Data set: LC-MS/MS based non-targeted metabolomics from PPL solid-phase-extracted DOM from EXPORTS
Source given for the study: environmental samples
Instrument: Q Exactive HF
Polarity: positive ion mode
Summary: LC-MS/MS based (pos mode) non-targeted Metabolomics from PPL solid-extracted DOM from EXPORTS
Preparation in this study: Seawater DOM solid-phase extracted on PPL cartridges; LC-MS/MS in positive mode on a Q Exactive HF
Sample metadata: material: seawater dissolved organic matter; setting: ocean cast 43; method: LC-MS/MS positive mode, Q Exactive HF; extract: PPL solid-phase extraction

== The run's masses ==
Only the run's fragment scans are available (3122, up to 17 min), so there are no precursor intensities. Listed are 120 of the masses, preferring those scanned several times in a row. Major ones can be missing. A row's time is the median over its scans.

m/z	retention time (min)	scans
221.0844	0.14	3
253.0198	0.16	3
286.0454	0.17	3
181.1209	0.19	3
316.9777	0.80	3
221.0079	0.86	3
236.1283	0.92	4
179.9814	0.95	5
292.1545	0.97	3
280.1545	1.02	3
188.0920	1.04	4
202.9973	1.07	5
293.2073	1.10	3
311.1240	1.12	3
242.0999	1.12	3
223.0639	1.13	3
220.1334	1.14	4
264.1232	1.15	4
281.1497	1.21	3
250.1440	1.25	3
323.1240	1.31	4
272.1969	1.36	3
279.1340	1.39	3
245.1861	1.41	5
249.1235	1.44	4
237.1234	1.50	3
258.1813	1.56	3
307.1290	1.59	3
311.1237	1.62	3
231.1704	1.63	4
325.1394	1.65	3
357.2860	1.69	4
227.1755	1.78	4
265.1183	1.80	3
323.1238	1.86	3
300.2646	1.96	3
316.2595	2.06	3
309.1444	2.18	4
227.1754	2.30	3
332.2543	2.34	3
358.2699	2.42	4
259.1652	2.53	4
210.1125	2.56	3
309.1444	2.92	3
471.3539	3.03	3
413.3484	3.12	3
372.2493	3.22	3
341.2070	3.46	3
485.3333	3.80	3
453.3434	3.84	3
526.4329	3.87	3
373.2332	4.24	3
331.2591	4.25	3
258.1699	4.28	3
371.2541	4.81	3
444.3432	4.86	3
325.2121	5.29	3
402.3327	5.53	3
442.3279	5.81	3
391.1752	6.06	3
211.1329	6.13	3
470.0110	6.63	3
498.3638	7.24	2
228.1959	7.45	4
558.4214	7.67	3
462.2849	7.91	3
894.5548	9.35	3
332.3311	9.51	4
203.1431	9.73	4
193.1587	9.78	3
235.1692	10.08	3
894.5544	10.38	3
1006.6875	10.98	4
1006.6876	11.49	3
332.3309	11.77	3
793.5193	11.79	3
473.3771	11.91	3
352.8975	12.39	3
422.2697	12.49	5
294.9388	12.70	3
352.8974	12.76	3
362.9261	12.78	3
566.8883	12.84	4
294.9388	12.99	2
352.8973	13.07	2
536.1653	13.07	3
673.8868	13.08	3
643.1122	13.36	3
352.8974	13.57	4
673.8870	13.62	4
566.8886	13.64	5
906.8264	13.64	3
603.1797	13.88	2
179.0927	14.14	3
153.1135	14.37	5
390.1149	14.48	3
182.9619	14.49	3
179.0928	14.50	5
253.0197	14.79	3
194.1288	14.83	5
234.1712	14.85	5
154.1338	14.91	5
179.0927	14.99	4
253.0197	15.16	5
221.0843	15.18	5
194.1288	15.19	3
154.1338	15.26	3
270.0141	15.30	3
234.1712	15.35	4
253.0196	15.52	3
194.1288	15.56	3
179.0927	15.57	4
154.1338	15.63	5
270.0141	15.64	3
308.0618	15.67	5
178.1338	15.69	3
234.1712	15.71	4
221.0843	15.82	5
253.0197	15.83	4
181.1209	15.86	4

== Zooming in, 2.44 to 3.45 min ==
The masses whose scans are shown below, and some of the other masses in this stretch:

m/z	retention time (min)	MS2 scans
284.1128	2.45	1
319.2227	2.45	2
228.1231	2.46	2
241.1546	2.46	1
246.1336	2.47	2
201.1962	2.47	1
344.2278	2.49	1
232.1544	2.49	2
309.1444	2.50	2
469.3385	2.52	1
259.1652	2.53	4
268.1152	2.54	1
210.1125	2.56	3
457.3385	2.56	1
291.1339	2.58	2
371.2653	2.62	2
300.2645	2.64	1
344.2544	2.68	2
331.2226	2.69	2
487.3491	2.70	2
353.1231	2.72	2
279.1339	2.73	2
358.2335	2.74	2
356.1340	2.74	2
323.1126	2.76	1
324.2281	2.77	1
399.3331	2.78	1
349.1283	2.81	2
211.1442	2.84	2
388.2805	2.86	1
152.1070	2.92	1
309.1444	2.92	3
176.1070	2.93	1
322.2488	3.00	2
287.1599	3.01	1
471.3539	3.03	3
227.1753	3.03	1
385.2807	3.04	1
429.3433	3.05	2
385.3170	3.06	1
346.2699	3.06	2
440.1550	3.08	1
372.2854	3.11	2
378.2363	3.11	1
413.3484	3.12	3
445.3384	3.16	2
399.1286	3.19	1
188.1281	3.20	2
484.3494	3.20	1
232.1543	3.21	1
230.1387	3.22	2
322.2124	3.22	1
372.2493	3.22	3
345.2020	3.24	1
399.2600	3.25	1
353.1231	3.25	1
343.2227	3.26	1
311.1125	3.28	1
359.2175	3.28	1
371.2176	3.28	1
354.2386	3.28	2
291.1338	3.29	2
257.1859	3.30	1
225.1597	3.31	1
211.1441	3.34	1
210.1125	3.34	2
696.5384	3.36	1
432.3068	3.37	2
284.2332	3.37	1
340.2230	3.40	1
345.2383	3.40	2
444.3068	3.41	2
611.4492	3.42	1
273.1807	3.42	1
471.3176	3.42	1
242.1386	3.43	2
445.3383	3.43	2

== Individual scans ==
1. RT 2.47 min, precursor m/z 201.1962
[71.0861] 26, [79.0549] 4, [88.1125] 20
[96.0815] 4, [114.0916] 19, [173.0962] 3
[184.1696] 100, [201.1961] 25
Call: Ion C11H25N2O+, likely [M+H]+ of C11H24N2O; structure open.
Peak assignments: 201.1961 C11H25N2O+ precursor; 184.1696 C11H22NO+ (loss of NH3); 114.0916 C6H12NO+ (loss of C5H13N); 88.1125 C5H14N+; 71.0861 C5H11+
Structure candidates for C11H24N2O [M+H]+, most likely first: 6-amino-N-(2-methylbutyl)hexanamide, CCC(C)CNC(=O)CCCCCN 23%; 6-amino-N-(3-methylbutyl)hexanamide, CC(C)CCNC(=O)CCCCCN 8%; other 69%

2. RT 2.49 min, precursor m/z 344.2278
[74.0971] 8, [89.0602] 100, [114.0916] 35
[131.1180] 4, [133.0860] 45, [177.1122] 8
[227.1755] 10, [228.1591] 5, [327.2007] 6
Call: Composition C14H34NO8+; not identified further. Class: Organooxygen compounds.
Peak assignments: 177.1122 C8H17O4+; 133.0860 C6H13O3+; 89.0602 C4H9O2+

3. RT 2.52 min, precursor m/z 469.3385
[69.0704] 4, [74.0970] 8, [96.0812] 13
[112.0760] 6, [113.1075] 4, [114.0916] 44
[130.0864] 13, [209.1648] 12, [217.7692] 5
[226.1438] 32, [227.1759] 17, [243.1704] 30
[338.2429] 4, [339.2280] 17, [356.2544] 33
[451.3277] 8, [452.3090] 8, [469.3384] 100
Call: Composition C24H45N4O5+; not identified further.
Peak assignments: 469.3384 C24H45N4O5+ precursor; 243.1704 C12H23N2O3+; 227.1759 C12H23N2O2+; 226.1438 C12H20NO3+; 209.1648 C12H21N2O+; 130.0864 C6H12NO2+; 114.0916 C6H12NO+; 113.1075 C6H13N2+; 112.0760 C6H10NO+; 96.0812 C6H10N+; 74.0970 C4H12N+; 69.0704 C5H9+

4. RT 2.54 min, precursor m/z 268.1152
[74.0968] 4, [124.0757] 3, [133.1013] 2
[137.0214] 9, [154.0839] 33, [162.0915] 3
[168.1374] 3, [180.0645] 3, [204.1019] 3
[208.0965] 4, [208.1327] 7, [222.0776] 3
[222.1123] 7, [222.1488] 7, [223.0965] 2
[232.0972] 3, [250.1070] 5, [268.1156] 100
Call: Ion C11H19NNaO5+, likely [M+Na]+ of C11H19NO5; structure open.
Peak assignments: 268.1156 C11H19NNaO5+ precursor; 180.0645 C7H11NNaO3+ (loss of C4H8O2); 168.1374 C8H19NNaO+ (loss of C3O4); 162.0915 C10H12NO+; 154.0839 C6H13NNaO2+; 137.0214 C5H6NaO3+; 133.1013 C10H13+; 124.0757 C7H10NO+; 74.0968 C4H12N+

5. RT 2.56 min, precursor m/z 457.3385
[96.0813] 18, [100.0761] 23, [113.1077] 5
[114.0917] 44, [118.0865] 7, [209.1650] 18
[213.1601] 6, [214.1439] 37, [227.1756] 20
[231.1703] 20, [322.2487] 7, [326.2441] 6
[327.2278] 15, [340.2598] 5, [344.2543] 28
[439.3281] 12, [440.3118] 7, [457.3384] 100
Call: Ion C23H45N4O5+, likely [M+H]+ of C23H44N4O5; structure open.
Peak assignments: 457.3384 C23H45N4O5+ precursor; 439.3281 C23H43N4O4+ (loss of H2O); 340.2598 C18H34N3O3+; 326.2441 C17H32N3O3+; 231.1703 C11H23N2O3+; 227.1756 C12H23N2O2+; 214.1439 C11H20NO3+; 213.1601 C11H21N2O2+; 209.1650 C12H21N2O+; 118.0865 C5H12NO2+; 114.0917 C6H12NO+; 113.1077 C6H13N2+; 100.0761 C5H10NO+; 96.0813 C6H10N+

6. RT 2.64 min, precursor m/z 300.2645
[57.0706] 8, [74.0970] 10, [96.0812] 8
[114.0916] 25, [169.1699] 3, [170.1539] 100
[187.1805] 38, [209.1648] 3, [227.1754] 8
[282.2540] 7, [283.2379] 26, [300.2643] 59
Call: Ion C16H34N3O2+, likely [M+H]+ of C16H33N3O2; structure open.
Peak assignments: 300.2643 C16H34N3O2+ precursor; 282.2540 C16H32N3O+ (loss of H2O); 227.1754 C12H23N2O2+ (loss of C4H11N); 187.1805 C10H23N2O+; 170.1539 C10H20NO+; 114.0916 C6H12NO+; 96.0812 C6H10N+; 74.0970 C4H12N+; 57.0706 C4H9+

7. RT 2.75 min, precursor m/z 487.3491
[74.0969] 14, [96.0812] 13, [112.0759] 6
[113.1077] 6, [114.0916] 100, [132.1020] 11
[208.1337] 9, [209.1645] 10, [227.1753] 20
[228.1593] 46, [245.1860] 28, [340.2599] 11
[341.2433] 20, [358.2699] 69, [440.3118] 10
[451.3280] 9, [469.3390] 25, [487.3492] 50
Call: Ion C24H47N4O6+, likely [M+H]+ of C24H46N4O6; structure open.
Peak assignments: 487.3492 C24H47N4O6+ precursor; 469.3390 C24H45N4O5+ (loss of H2O); 340.2599 C18H34N3O3+; 245.1860 C12H25N2O3+; 228.1593 C12H22NO3+; 227.1753 C12H23N2O2+; 208.1337 C12H18NO2+; 132.1020 C6H14NO2+; 114.0916 C6H12NO+; 113.1077 C6H13N2+; 112.0759 C6H10NO+; 96.0812 C6H10N+; 74.0969 C4H12N+

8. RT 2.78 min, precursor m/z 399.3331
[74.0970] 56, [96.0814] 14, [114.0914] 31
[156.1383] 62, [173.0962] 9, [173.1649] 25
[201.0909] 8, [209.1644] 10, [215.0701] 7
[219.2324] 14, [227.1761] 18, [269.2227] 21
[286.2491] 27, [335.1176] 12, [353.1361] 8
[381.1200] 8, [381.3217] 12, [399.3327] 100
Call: Ion C21H43N4O3+, likely [M+H]+ of C21H42N4O3; structure open.
Peak assignments: 399.3327 C21H43N4O3+ precursor; 286.2491 C15H32N3O2+; 269.2227 C15H29N2O2+; 227.1761 C12H23N2O2+; 201.0909 C13H13O2+; 173.1649 C9H21N2O+; 173.0962 C12H13O+; 156.1383 C9H18NO+; 114.0914 C6H12NO+; 96.0814 C6H10N+; 74.0970 C4H12N+

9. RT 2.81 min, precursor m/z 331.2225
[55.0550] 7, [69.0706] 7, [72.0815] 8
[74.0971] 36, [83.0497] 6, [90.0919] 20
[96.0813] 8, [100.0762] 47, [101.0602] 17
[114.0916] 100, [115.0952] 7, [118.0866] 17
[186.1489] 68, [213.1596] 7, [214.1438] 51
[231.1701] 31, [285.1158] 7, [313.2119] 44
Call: Ion C16H31N2O5+, likely [M+H]+ of C16H30N2O5; structure open.
Peak assignments: 214.1438 C11H20NO3+; 213.1596 C11H21N2O2+; 186.1489 C10H20NO2+; 118.0866 C5H12NO2+; 114.0916 C6H12NO+; 101.0602 C5H9O2+; 100.0762 C5H10NO+; 96.0813 C6H10N+; 90.0919 C4H12NO+; 83.0497 C5H7O+; 74.0971 C4H12N+; 72.0815 C4H10N+; 69.0706 C5H9+; 55.0550 C4H7+

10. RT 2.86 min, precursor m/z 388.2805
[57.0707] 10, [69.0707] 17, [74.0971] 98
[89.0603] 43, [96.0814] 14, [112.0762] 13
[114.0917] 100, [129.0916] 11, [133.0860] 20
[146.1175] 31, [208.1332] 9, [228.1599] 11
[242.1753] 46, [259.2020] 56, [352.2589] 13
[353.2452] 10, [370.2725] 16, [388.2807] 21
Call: Ion C19H38N3O5+, likely [M+H]+ of C19H37N3O5; structure open.
Peak assignments: 388.2807 C19H38N3O5+ precursor; 353.2452 C19H33N2O4+ (loss of H2O + NH3); 259.2020 C13H27N2O3+; 242.1753 C13H24NO3+; 228.1599 C12H22NO3+; 208.1332 C12H18NO2+; 146.1175 C7H16NO2+; 129.0916 C7H13O2+; 114.0917 C6H12NO+; 112.0762 C6H10NO+; 96.0814 C6H10N+; 74.0971 C4H12N+; 69.0707 C5H9+; 57.0707 C4H9+

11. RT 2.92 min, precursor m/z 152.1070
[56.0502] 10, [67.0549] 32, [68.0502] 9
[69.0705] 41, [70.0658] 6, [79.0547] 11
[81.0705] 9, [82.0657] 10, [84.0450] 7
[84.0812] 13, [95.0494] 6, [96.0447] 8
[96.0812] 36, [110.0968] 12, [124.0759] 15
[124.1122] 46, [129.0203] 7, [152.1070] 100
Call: Composition C9H14NO+; not identified further.
Peak assignments: 152.1070 C9H14NO+ precursor; 124.1122 C8H14N+ (loss of CO); 124.0759 C7H10NO+ (loss of C2H4); 110.0968 C7H12N+ (loss of C2H2O); 96.0812 C6H10N+ (loss of C3H4O); 96.0447 C5H6NO+ (loss of C4H8); 95.0494 C6H7O+ (loss of C3H7N); 84.0812 C5H10N+ (loss of C4H4O); 84.0450 C4H6NO+ (loss of C5H8); 82.0657 C5H8N+ (loss of C4H6O); 81.0705 C6H9+ (loss of C3H5NO); 79.0547 C6H7+ (loss of C3H7NO); 70.0658 C4H8N+ (loss of C5H6O); 69.0705 C5H9+ (loss of C4H5NO); 68.0502 C4H6N+ (loss of C5H8O); 67.0549 C5H7+ (loss of C4H7NO); 56.0502 C3H6N+ (loss of C6H8O)

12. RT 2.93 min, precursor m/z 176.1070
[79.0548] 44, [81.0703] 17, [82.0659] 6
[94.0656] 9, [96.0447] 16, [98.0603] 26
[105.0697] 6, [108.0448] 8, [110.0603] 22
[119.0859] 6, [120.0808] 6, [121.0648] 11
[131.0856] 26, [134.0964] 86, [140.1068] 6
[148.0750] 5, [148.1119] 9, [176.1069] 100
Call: Composition C11H14NO+; not identified further.
Peak assignments: 176.1069 C11H14NO+ precursor; 148.1119 C10H14N+ (loss of CO); 134.0964 C9H12N+ (loss of C2H2O); 131.0856 C10H11+ (loss of CH3NO); 121.0648 C8H9O+ (loss of C3H5N); 120.0808 C8H10N+ (loss of C3H4O); 119.0859 C9H11+ (loss of C2H3NO); 110.0603 C6H8NO+ (loss of C5H6); 108.0448 C6H6NO+ (loss of C5H8); 105.0697 C8H9+ (loss of C3H5NO); 98.0603 C5H8NO+ (loss of C6H6); 96.0447 C5H6NO+ (loss of C6H8); 94.0656 C6H8N+ (loss of C5H6O); 82.0659 C5H8N+ (loss of C6H6O); 81.0703 C6H9+ (loss of C5H5NO); 79.0548 C6H7+ (loss of C5H7NO)

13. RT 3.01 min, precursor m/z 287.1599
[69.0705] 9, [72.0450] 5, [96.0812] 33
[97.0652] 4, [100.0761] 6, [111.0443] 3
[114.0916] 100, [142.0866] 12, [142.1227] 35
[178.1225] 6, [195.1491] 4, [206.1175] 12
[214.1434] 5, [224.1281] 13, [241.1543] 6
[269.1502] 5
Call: Composition C13H23N2O5+; not identified further.
Peak assignments: 269.1502 C13H21N2O4+ (loss of H2O); 224.1281 C12H18NO3+ (loss of CH5NO2); 206.1175 C12H16NO2+; 195.1491 C11H19N2O+ (loss of C2H4O4); 178.1225 C11H16NO+; 142.1227 C8H16NO+; 142.0866 C7H12NO2+; 114.0916 C6H12NO+; 100.0761 C5H10NO+; 97.0652 C6H9O+; 96.0812 C6H10N+; 72.0450 C3H6NO+; 69.0705 C5H9+

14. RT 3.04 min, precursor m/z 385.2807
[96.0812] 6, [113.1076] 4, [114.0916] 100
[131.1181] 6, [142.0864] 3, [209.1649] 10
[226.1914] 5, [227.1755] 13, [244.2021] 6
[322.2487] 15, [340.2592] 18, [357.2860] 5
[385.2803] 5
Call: Ion C19H37N4O4+, likely [M+H]+ of C19H36N4O4; structure open.
Peak assignments: 385.2803 C19H37N4O4+ precursor; 244.2021 C12H26N3O2+; 227.1755 C12H23N2O2+; 226.1914 C12H24N3O+; 209.1649 C12H21N2O+; 131.1181 C6H15N2O+; 114.0916 C6H12NO+; 96.0812 C6H10N+

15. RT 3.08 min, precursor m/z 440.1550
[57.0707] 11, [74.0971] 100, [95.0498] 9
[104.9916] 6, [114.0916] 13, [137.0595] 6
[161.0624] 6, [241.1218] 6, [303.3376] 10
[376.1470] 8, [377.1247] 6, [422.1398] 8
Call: Composition C20H26NO10+; not identified further. This ion alone may not settle the call.
Peak assignments: 377.1247 C19H21O8+ (loss of CH5NO2); 137.0595 C8H9O2+; 114.0916 C6H12NO+; 95.0498 C6H7O+; 74.0971 C4H12N+; 57.0707 C4H9+

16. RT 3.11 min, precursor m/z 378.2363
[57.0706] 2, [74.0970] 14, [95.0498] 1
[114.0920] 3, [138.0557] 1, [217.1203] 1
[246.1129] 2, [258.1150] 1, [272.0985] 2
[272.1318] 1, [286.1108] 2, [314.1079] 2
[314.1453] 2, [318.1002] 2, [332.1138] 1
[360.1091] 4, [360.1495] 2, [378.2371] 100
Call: Composition C18H33N3NaO4+; not identified further. This ion alone may not settle the call.
Peak assignments: 378.2371 C18H33N3NaO4+ precursor; 217.1203 C12H18NaO2+; 138.0557 C7H8NO2+; 114.0920 C6H12NO+; 95.0498 C6H7O+; 74.0970 C4H12N+; 57.0706 C4H9+

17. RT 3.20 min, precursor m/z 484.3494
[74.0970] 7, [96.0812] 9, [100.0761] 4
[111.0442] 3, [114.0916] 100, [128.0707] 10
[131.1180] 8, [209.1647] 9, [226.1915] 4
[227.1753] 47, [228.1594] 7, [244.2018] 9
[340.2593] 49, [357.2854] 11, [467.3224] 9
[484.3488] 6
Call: Ion C24H46N5O5+, likely [M+H]+ of C24H45N5O5; structure open.
Peak assignments: 484.3488 C24H46N5O5+ precursor; 228.1594 C12H22NO3+; 227.1753 C12H23N2O2+; 209.1647 C12H21N2O+; 131.1180 C6H15N2O+; 128.0707 C6H10NO2+; 114.0916 C6H12NO+; 100.0761 C5H10NO+; 96.0812 C6H10N+; 74.0970 C4H12N+
Structure candidates for C24H45N5O5 [M+H]+, most likely first: NC(=O)CCCCCNC(=O)CCCCCNC(=O)CCCCCNC(=O)CCCCC(N)=O (in silico) 19%; other 81%

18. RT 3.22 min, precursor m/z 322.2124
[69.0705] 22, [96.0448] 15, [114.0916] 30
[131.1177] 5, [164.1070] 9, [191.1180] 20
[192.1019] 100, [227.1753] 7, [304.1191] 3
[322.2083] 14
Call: Composition C17H28N3O3+; not identified further.
Peak assignments: 227.1753 C12H23N2O2+ (loss of C5H5NO); 192.1019 C11H14NO2+; 191.1180 C11H15N2O+; 164.1070 C10H14NO+; 131.1177 C6H15N2O+; 114.0916 C6H12NO+; 96.0448 C5H6NO+; 69.0705 C5H9+

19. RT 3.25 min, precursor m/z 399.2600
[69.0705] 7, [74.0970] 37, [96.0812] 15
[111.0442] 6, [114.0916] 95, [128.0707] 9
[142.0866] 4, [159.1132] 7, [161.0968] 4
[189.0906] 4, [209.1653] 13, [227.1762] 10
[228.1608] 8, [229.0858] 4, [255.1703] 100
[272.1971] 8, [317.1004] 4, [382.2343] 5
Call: Composition C19H35N4O5+; not identified further.
Peak assignments: 382.2343 C19H32N3O5+ (loss of NH3); 272.1971 C13H26N3O3+; 255.1703 C13H23N2O3+; 228.1608 C12H22NO3+; 227.1762 C12H23N2O2+; 209.1653 C12H21N2O+; 161.0968 C11H13O+; 159.1132 C7H15N2O2+; 142.0866 C7H12NO2+; 128.0707 C6H10NO2+; 114.0916 C6H12NO+; 111.0442 C6H7O2+; 96.0812 C6H10N+; 74.0970 C4H12N+; 69.0705 C5H9+

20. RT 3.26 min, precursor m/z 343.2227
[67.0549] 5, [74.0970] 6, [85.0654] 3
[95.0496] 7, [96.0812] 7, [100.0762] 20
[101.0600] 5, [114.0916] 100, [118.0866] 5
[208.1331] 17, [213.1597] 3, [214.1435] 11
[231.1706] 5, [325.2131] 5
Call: Ion C17H31N2O5+, likely [M+H]+ of C17H30N2O5; structure open.
Peak assignments: 325.2131 C17H29N2O4+ (loss of H2O); 231.1706 C11H23N2O3+; 214.1435 C11H20NO3+; 208.1331 C12H18NO2+; 118.0866 C5H12NO2+; 114.0916 C6H12NO+; 101.0600 C5H9O2+; 100.0762 C5H10NO+; 96.0812 C6H10N+; 95.0496 C6H7O+; 74.0970 C4H12N+; 67.0549 C5H7+

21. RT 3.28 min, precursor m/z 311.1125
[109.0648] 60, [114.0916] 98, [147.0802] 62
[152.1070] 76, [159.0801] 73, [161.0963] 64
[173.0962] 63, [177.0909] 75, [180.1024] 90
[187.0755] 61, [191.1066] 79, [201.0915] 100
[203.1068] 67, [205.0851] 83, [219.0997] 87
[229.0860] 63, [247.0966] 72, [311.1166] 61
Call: Composition C15H19O7+; not identified further.
Peak assignments: 311.1166 C15H19O7+ precursor; 247.0966 C14H15O4+ (loss of CH2O2 + H2O); 229.0860 C14H13O3+; 203.1068 C13H15O2+; 201.0915 C13H13O2+; 191.1066 C12H15O2+; 187.0755 C12H11O2+; 177.0909 C11H13O2+; 173.0962 C12H13O+; 161.0963 C11H13O+; 159.0801 C11H11O+; 147.0802 C10H11O+; 109.0648 C7H9O+
Structure candidates for C15H18O7 [M+H]+, most likely first: CC1CC2OC3C(=O)OC4CC13C2(O)C1(C)COC(=O)C41O 7%; CC1C2CC3(O)C14CC(OC(=O)C4O2)C1(O)C(=O)OCC13C 4%; other 89%

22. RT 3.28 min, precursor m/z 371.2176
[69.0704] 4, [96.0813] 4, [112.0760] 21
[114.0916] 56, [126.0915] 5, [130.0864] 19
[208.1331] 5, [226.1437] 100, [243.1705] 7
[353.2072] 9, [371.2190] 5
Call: Composition C18H31N2O6+; not identified further.
Peak assignments: 371.2190 C18H31N2O6+ precursor; 243.1705 C12H23N2O3+; 226.1437 C12H20NO3+; 208.1331 C12H18NO2+; 130.0864 C6H12NO2+; 126.0915 C7H12NO+; 114.0916 C6H12NO+; 112.0760 C6H10NO+

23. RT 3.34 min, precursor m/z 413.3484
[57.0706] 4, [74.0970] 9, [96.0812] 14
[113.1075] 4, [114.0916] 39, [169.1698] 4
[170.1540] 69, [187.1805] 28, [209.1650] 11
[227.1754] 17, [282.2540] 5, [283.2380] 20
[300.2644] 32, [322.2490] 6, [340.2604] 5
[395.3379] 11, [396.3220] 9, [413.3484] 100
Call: Ion C22H45N4O3+, likely [M+H]+ of C22H44N4O3; structure open.
Peak assignments: 413.3484 C22H45N4O3+ precursor; 340.2604 C18H34N3O3+ (loss of C4H11N); 282.2540 C16H32N3O+; 227.1754 C12H23N2O2+; 209.1650 C12H21N2O+; 187.1805 C10H23N2O+; 170.1540 C10H20NO+; 169.1698 C10H21N2+; 114.0916 C6H12NO+; 113.1075 C6H13N2+; 96.0812 C6H10N+; 74.0970 C4H12N+; 57.0706 C4H9+
Structure candidates for C22H44N4O3 [M+H]+, most likely first: CCCCNC(=O)CCCCCNC(=O)CCCCCNC(=O)CCCCCN (in silico) 11%; other 89%

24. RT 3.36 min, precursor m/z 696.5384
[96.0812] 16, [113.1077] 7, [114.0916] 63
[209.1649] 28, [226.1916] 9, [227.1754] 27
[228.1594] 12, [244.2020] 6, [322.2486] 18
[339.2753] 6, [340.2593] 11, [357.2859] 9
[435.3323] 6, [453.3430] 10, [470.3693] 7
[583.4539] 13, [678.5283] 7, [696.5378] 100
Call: Ion C36H70N7O6+, likely [M+H]+ of C36H69N7O6; structure open.
Peak assignments: 696.5378 C36H70N7O6+ precursor; 678.5283 C36H68N7O5+ (loss of H2O); 453.3430 C22H43N7O3+•; 340.2593 C16H32N6O2+•; 322.2486 C16H30N6O+•; 244.2020 C12H26N3O2+; 228.1594 C12H22NO3+; 227.1754 C12H23N2O2+; 226.1916 C12H24N3O+; 209.1649 C12H21N2O+; 114.0916 C6H12NO+; 113.1077 C6H13N2+; 96.0812 C6H10N+
Structure candidates, most likely first: NCCCCCC(=O)NCCCCCC(=O)NCCCCCC(=O)NCCCCCC(=O)NCCCCCC(=O)NCCCCCC(N)=O as [M+H]+ (in silico) 19%; O=C1CCCCCNC(=O)CCCCCNC(=O)CCCCCNC(=O)CCCCCNC(=O)CCCCCNC(=O)CCCCCN1 as [M+NH4]+ 3%; other 78%

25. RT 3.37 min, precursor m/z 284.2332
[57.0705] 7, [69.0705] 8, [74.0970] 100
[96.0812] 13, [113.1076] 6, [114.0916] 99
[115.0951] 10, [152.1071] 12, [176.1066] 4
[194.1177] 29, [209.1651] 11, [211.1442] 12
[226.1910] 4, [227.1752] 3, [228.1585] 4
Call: Tentative formulas, best first: C15H30N3O2+ 0.52. If right, neutral C15H29N3O2, [M+H]+. Assuming C15H30N3O2+: fragment formulas: 211.1442 C11H19N2O2+, 209.1651 C12H21N2O+, 152.1071 C9H14NO+, 114.0916 C6H12NO+, 113.1076 C6H13N2+, 96.0812 C6H10N+, 74.0970 C4H12N+, 69.0705 C5H9+, 57.0705 C4H9+.

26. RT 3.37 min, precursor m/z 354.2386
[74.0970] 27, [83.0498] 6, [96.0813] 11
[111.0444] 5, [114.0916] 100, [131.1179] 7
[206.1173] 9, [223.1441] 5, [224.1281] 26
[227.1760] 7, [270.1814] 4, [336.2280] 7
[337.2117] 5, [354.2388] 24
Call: Composition C18H32N3O4+; not identified further.
Peak assignments: 354.2388 C18H32N3O4+ precursor; 270.1814 C13H24N3O3+ (loss of C5H8O); 227.1760 C12H23N2O2+; 224.1281 C12H18NO3+; 223.1441 C12H19N2O2+; 206.1173 C12H16NO2+; 131.1179 C6H15N2O+; 114.0916 C6H12NO+; 111.0444 C6H7O2+; 96.0813 C6H10N+; 83.0498 C5H7O+; 74.0970 C4H12N+

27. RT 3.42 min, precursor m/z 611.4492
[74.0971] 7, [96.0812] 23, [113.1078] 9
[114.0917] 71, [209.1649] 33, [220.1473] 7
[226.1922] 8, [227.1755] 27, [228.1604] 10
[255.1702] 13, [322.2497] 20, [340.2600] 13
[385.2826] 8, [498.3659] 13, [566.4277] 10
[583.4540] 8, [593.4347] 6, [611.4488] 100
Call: Low-mass fragments fit 114.0917 C6H12NO+, 113.1078 C6H13N2+, 96.0812 C6H10N+, 74.0971 C4H12N+.

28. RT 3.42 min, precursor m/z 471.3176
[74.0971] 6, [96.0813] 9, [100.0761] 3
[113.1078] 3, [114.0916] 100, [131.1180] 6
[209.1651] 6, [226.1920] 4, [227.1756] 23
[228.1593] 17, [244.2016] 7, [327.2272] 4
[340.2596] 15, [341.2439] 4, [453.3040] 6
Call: Ion C23H43N4O6+, likely [M+H]+ of C23H42N4O6; structure open.
Peak assignments: 228.1593 C12H22NO3+; 227.1756 C12H23N2O2+; 209.1651 C12H21N2O+; 131.1180 C6H15N2O+; 114.0916 C6H12NO+; 96.0813 C6H10N+; 74.0971 C4H12N+
Structure candidates for C23H42N4O6 [M+H]+, most likely first: NC(=O)CCCCCNC(=O)CCCCCNC(=O)CCCCCNC(=O)CCCC(=O)O (in silico) 10%; other 90%

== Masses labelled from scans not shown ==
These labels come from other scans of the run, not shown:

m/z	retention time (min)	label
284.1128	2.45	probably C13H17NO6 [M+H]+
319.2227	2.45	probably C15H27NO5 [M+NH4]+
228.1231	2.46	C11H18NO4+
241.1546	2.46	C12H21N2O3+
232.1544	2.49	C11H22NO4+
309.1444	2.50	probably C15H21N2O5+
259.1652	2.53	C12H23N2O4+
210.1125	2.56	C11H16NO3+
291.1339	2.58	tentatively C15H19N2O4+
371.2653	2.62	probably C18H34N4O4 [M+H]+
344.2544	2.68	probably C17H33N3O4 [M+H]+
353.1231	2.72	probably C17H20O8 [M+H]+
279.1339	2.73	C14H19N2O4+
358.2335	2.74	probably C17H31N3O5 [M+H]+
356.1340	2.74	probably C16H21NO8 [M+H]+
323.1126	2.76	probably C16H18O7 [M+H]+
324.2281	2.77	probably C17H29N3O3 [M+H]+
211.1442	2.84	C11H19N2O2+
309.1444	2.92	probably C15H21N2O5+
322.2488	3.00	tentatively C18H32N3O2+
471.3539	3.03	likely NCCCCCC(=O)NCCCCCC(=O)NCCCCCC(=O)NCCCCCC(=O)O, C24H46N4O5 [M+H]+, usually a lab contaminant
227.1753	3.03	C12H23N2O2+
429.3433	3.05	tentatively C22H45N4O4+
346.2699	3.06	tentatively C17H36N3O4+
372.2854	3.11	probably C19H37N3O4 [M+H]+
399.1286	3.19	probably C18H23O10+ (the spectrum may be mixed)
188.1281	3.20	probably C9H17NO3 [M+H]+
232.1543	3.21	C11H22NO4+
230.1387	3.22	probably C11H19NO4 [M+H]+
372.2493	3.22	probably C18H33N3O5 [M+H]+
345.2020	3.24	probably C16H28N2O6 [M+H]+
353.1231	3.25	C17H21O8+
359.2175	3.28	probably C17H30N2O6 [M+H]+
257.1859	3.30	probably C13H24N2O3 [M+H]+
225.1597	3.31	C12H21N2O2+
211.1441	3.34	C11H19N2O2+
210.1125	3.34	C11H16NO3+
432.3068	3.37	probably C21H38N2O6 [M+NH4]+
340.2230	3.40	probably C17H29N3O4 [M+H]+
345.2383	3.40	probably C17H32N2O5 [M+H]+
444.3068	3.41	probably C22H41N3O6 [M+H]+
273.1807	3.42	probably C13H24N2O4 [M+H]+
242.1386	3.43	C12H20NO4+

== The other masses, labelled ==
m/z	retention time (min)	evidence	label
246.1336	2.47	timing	probably [M+H]+ of the molecule that gives 268.1152 (C11H19NO5)
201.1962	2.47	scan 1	probably C11H24N2O [M+H]+
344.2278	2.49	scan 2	C14H34NO8+
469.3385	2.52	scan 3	C24H45N4O5+
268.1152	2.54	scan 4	probably C11H19NO5 [M+Na]+
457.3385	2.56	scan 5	probably C23H44N4O5 [M+H]+
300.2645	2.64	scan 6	probably C16H33N3O2 [M+H]+
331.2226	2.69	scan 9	probably C16H30N2O5 [M+H]+
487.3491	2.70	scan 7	probably C24H46N4O6 [M+H]+
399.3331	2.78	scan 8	probably C21H42N4O3 [M+H]+
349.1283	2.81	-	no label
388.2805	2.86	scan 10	probably C19H37N3O5 [M+H]+
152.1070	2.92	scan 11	C9H14NO+
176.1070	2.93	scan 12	C11H14NO+
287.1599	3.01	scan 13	C13H23N2O5+
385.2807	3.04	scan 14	probably C19H36N4O4 [M+H]+
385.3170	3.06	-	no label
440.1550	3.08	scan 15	probably C20H26NO10+
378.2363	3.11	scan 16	probably C18H33N3NaO4+
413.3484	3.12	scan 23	probably C22H44N4O3 [M+H]+
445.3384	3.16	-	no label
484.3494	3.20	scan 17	probably C24H45N5O5 [M+H]+
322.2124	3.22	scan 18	C17H28N3O3+
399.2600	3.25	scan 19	C19H35N4O5+
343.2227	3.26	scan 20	probably C17H30N2O5 [M+H]+
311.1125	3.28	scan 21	C15H19O7+
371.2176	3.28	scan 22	C18H31N2O6+
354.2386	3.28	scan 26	C18H32N3O4+
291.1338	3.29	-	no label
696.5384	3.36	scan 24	probably C36H69N7O6 [M+H]+
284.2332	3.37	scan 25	no label
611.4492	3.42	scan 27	no label
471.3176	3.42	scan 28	probably C23H42N4O6 [M+H]+
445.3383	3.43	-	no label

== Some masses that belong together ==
- At 2.54 min, 2 masses probably come from one molecule, C11H19NO5: 268.1152 [M+Na]+ and 246.1336 [M+H]+.